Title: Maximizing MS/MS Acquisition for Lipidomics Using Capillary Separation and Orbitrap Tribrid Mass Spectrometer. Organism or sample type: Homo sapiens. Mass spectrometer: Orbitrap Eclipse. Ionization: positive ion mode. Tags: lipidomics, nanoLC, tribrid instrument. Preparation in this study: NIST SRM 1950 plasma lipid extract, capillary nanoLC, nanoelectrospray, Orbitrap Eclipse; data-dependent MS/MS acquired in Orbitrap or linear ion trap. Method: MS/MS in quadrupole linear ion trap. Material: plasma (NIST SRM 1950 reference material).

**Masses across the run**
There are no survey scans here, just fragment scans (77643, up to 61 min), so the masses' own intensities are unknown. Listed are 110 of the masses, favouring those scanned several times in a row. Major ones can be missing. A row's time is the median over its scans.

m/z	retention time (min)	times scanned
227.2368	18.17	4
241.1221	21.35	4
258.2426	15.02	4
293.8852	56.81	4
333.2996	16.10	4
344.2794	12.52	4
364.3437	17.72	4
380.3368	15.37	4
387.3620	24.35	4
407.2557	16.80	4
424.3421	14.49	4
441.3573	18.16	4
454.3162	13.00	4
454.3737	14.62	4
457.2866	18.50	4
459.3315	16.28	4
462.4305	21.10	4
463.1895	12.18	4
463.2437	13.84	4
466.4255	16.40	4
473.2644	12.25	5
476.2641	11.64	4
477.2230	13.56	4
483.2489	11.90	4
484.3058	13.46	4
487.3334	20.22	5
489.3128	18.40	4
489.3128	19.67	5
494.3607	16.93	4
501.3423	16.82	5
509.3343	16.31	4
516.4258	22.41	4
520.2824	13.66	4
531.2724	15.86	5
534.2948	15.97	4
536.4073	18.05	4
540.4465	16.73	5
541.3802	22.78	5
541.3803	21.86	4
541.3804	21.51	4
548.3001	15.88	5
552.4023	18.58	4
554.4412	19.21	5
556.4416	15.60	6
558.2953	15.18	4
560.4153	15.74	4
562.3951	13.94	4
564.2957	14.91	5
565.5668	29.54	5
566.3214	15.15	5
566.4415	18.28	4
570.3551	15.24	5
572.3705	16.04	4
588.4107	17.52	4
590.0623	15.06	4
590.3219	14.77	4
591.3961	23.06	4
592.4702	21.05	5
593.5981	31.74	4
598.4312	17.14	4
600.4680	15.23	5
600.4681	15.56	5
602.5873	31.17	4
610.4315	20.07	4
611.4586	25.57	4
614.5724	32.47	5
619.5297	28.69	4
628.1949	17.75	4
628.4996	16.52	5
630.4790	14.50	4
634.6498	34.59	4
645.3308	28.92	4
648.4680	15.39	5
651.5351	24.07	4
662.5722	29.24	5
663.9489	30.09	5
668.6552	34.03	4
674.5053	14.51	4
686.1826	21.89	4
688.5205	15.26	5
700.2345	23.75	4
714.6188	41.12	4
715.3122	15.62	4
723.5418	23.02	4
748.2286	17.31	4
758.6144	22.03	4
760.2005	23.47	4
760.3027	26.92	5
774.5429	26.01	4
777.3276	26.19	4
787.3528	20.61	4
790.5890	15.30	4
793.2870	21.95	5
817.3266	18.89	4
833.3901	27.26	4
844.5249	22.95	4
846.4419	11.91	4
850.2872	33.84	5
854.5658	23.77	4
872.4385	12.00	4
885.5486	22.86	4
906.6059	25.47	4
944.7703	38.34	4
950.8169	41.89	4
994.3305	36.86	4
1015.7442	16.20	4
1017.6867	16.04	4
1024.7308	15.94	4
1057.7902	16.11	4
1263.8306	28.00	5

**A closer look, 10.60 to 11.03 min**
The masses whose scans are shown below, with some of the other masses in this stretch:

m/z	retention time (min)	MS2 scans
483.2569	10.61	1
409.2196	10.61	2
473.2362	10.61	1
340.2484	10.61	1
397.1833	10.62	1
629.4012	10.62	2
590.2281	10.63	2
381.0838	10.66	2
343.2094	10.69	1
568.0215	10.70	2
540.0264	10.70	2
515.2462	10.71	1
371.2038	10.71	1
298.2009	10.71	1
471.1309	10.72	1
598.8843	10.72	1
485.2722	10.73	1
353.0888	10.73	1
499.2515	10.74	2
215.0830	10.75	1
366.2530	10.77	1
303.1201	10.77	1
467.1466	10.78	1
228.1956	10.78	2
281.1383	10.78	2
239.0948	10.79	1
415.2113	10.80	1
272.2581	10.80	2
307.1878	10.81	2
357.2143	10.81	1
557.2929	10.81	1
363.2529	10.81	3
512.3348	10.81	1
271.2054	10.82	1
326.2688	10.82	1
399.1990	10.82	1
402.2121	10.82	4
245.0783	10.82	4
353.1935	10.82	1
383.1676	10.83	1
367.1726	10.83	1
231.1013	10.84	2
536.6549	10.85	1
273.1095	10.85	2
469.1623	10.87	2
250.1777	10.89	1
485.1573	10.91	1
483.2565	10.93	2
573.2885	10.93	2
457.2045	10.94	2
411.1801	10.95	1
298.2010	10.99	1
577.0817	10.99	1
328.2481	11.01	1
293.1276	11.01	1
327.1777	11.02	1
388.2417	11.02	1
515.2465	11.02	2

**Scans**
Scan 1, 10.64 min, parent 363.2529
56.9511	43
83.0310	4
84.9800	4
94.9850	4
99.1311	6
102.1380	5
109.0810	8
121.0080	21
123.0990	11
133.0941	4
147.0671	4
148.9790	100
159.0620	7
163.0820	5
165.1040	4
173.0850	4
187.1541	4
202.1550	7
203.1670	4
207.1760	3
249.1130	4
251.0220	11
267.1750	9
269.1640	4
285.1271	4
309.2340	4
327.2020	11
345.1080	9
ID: Ion formula probably C22H35O4+. Much of the strong signal is not assigned to this ion.

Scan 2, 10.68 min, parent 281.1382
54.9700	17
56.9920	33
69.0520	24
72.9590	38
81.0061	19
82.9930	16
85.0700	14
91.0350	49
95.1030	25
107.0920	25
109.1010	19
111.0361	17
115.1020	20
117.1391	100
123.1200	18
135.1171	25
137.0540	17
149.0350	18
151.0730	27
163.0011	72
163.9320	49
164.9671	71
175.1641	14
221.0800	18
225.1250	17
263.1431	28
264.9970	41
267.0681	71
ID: Unknown.

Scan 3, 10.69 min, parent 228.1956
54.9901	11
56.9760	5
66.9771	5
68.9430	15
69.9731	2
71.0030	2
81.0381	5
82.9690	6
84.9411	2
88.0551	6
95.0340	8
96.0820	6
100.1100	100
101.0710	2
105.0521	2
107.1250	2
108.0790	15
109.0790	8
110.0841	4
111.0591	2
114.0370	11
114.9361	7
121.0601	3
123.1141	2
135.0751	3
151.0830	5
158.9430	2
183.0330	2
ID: Ion formula probably C13H26NO2+. Much of the strong signal is not assigned to this ion.

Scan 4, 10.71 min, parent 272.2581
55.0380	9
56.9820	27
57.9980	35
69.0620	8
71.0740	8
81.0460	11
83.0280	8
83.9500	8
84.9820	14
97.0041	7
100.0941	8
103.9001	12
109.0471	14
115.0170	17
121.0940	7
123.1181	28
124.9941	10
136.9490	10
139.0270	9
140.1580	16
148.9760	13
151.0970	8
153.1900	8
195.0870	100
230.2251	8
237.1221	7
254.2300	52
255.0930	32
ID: Ion formula probably C16H34NO2+. Much of the strong signal is not assigned to this ion.

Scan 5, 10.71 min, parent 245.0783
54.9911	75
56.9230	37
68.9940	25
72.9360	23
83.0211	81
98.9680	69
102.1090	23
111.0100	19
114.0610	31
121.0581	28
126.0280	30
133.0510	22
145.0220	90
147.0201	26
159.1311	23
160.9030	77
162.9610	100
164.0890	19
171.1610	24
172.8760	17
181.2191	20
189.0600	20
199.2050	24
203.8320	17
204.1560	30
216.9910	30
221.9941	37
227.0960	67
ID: Ion formula probably C12H14NaO4+. Much of the strong signal is not assigned to this ion.

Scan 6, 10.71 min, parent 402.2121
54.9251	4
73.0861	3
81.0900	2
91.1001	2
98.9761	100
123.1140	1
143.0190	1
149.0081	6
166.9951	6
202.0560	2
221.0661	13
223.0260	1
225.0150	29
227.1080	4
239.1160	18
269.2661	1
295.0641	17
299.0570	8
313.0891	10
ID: Reads as siloxane background ion. A better scan would help confirm this.

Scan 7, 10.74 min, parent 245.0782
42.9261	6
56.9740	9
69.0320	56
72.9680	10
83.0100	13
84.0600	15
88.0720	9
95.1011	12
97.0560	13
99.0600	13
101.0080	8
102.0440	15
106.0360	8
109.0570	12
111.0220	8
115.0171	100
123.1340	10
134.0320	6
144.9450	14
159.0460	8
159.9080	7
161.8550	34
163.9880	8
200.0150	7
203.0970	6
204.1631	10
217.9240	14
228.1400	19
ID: Tentatively Diethyl phthalate, CCOC(=O)c1ccccc1C(=O)OCC (C12H14O4, [M+Na]+).

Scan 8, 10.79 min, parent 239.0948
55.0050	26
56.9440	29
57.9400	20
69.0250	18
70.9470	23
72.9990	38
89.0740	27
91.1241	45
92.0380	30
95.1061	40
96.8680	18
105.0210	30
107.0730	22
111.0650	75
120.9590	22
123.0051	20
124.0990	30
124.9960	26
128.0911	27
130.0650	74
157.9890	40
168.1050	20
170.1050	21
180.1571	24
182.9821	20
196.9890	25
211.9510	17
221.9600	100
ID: No annotation.

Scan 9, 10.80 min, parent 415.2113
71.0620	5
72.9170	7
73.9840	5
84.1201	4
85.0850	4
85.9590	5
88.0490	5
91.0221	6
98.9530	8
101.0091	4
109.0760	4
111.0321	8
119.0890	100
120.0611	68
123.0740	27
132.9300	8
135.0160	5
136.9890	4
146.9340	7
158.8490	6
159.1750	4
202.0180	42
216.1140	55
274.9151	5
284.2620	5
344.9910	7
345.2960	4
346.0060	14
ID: Ion formula probably C24H31O6+. A better scan would help confirm this. Much of the strong signal is not assigned to this ion.

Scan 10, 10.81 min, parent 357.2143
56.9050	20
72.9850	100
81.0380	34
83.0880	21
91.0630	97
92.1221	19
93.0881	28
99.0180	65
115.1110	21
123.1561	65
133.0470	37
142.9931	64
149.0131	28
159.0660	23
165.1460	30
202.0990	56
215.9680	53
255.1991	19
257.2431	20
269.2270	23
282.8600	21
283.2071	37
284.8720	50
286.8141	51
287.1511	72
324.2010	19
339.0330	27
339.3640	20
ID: Not annotated.

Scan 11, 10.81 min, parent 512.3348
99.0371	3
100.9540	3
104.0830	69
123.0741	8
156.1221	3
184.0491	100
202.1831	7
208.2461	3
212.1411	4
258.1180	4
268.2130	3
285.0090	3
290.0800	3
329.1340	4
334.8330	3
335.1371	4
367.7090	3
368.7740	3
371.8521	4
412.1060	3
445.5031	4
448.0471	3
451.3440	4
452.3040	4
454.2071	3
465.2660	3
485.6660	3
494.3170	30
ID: Ion formula probably C24H51NO8P+. A better scan would help confirm this.
Fragment ions:
- 212.1411 C8H23NO3P+

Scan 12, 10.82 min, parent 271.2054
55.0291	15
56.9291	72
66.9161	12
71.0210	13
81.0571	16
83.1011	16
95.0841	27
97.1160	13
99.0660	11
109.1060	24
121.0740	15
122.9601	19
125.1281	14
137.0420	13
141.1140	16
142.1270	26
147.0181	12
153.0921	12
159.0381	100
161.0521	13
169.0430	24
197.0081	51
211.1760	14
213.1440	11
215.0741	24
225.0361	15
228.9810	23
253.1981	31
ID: No confident match or formula.

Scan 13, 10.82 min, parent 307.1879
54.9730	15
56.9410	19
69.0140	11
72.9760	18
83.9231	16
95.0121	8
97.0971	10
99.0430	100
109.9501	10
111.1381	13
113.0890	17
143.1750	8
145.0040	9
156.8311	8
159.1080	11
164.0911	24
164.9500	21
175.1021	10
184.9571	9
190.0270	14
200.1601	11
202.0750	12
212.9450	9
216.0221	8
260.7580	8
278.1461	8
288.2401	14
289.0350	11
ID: Ion formula probably C16H28NaO4+.

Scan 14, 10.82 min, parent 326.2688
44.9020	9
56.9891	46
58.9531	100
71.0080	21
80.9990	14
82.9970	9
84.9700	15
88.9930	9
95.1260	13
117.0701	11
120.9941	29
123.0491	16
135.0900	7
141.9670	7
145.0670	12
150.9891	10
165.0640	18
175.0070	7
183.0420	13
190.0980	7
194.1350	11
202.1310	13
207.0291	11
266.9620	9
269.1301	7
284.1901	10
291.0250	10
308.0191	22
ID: Not annotated.

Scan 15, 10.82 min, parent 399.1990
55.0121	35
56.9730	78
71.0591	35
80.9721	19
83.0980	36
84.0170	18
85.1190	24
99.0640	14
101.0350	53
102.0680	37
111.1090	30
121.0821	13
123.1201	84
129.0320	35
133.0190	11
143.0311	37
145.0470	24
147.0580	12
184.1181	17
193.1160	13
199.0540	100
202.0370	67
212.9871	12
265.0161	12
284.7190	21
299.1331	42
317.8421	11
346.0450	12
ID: Not annotated.

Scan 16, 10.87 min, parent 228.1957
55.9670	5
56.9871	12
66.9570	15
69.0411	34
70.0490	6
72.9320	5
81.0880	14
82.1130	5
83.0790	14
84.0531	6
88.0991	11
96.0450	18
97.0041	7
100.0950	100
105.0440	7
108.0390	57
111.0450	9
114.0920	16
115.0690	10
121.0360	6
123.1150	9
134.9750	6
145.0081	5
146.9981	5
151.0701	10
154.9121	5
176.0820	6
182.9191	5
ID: Ion formula probably C13H26NO2+. Much of the strong signal is not assigned to this ion.

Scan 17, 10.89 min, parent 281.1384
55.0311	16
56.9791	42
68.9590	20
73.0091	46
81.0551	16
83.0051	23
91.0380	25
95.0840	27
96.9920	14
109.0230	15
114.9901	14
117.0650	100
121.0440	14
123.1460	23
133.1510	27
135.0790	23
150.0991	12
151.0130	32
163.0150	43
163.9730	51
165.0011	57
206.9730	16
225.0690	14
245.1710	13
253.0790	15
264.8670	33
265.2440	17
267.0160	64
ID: Ion formula probably C15H21O5+.

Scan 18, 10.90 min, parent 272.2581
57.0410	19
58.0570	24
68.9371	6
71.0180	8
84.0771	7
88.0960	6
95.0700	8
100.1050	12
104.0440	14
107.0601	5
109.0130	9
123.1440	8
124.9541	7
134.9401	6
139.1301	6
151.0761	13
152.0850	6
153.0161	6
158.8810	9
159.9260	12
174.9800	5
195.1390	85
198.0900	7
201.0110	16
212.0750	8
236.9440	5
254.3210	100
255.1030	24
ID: Ion formula probably C16H34NO2+. Much of the strong signal is not assigned to this ion.

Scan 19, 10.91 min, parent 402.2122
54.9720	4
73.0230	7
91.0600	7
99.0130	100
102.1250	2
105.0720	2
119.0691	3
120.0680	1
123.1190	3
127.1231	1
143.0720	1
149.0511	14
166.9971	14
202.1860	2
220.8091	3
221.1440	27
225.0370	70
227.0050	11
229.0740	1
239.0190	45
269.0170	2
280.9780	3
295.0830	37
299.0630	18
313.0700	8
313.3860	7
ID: Reads as siloxane background ion. A better scan would help confirm this.

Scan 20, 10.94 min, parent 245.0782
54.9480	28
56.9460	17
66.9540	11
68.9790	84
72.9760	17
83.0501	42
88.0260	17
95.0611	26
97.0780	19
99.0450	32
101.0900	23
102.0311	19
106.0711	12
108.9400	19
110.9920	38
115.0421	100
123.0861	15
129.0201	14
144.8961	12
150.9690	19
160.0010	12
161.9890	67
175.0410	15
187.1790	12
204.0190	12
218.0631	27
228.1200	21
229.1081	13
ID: Ion formula probably C12H14NaO4+. A better scan would help confirm this. Much of the strong signal is not assigned to this ion.

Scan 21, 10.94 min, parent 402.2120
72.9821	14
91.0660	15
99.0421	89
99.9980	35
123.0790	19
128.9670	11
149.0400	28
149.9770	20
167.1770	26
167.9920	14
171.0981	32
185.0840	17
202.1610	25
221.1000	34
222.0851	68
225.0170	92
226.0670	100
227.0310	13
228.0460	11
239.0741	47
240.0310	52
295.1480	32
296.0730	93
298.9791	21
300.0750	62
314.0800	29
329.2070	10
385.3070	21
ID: Reads as siloxane background ion. A better scan would help confirm this.

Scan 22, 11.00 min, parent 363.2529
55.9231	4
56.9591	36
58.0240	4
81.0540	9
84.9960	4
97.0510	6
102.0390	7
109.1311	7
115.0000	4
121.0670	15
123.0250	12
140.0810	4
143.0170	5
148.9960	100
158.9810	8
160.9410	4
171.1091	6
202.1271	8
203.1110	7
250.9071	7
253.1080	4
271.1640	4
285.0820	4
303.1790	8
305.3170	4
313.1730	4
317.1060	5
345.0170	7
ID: Ion formula probably C22H35O4+. Much of the strong signal is not assigned to this ion.

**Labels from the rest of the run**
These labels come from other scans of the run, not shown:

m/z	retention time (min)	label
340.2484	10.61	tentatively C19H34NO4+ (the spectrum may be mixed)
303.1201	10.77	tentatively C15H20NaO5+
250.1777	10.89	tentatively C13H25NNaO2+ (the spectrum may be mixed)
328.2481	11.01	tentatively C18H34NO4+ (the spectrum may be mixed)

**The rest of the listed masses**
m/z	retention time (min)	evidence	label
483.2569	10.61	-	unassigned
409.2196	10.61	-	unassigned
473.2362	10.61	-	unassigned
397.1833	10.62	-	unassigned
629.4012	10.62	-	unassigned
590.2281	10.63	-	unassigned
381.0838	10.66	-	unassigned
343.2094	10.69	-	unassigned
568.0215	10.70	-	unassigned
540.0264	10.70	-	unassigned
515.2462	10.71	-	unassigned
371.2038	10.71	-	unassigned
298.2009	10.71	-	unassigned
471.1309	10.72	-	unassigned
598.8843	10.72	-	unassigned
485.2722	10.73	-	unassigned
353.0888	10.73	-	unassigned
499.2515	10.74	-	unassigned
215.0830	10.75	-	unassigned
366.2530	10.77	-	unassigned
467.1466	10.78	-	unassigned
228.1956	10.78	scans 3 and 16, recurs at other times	tentatively C13H26NO2+ (the spectrum may be mixed) (perhaps background, or a peak's tail)
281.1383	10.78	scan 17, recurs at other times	tentatively C15H21O5+ (perhaps background, or a peak's tail)
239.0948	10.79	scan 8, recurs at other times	unassigned (perhaps background, or a peak's tail)
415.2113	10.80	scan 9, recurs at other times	tentatively C24H31O6+ (the spectrum may be mixed) (perhaps background, or a peak's tail)
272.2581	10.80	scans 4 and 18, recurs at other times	tentatively C16H34NO2+ (the spectrum may be mixed) (perhaps background, or a peak's tail)
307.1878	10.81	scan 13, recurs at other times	tentatively C16H28NaO4+ (perhaps background, or a peak's tail)
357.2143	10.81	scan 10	unassigned
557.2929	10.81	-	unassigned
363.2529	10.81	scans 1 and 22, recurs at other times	tentatively C22H35O4+ (the spectrum may be mixed) (perhaps background, or a peak's tail)
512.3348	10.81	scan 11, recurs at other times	tentatively C24H51NO8P+ (perhaps background, or a peak's tail)
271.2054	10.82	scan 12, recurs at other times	unassigned (perhaps background, or a peak's tail)
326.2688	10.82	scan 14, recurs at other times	unassigned (perhaps background, or a peak's tail)
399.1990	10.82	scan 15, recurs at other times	unassigned (perhaps background, or a peak's tail)
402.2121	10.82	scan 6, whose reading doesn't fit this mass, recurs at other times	unassigned (perhaps background, or a peak's tail)
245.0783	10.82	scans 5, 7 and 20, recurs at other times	tentatively Diethyl phthalate, C12H14O4 [M+Na]+, usually a lab contaminant (perhaps background, or a peak's tail)
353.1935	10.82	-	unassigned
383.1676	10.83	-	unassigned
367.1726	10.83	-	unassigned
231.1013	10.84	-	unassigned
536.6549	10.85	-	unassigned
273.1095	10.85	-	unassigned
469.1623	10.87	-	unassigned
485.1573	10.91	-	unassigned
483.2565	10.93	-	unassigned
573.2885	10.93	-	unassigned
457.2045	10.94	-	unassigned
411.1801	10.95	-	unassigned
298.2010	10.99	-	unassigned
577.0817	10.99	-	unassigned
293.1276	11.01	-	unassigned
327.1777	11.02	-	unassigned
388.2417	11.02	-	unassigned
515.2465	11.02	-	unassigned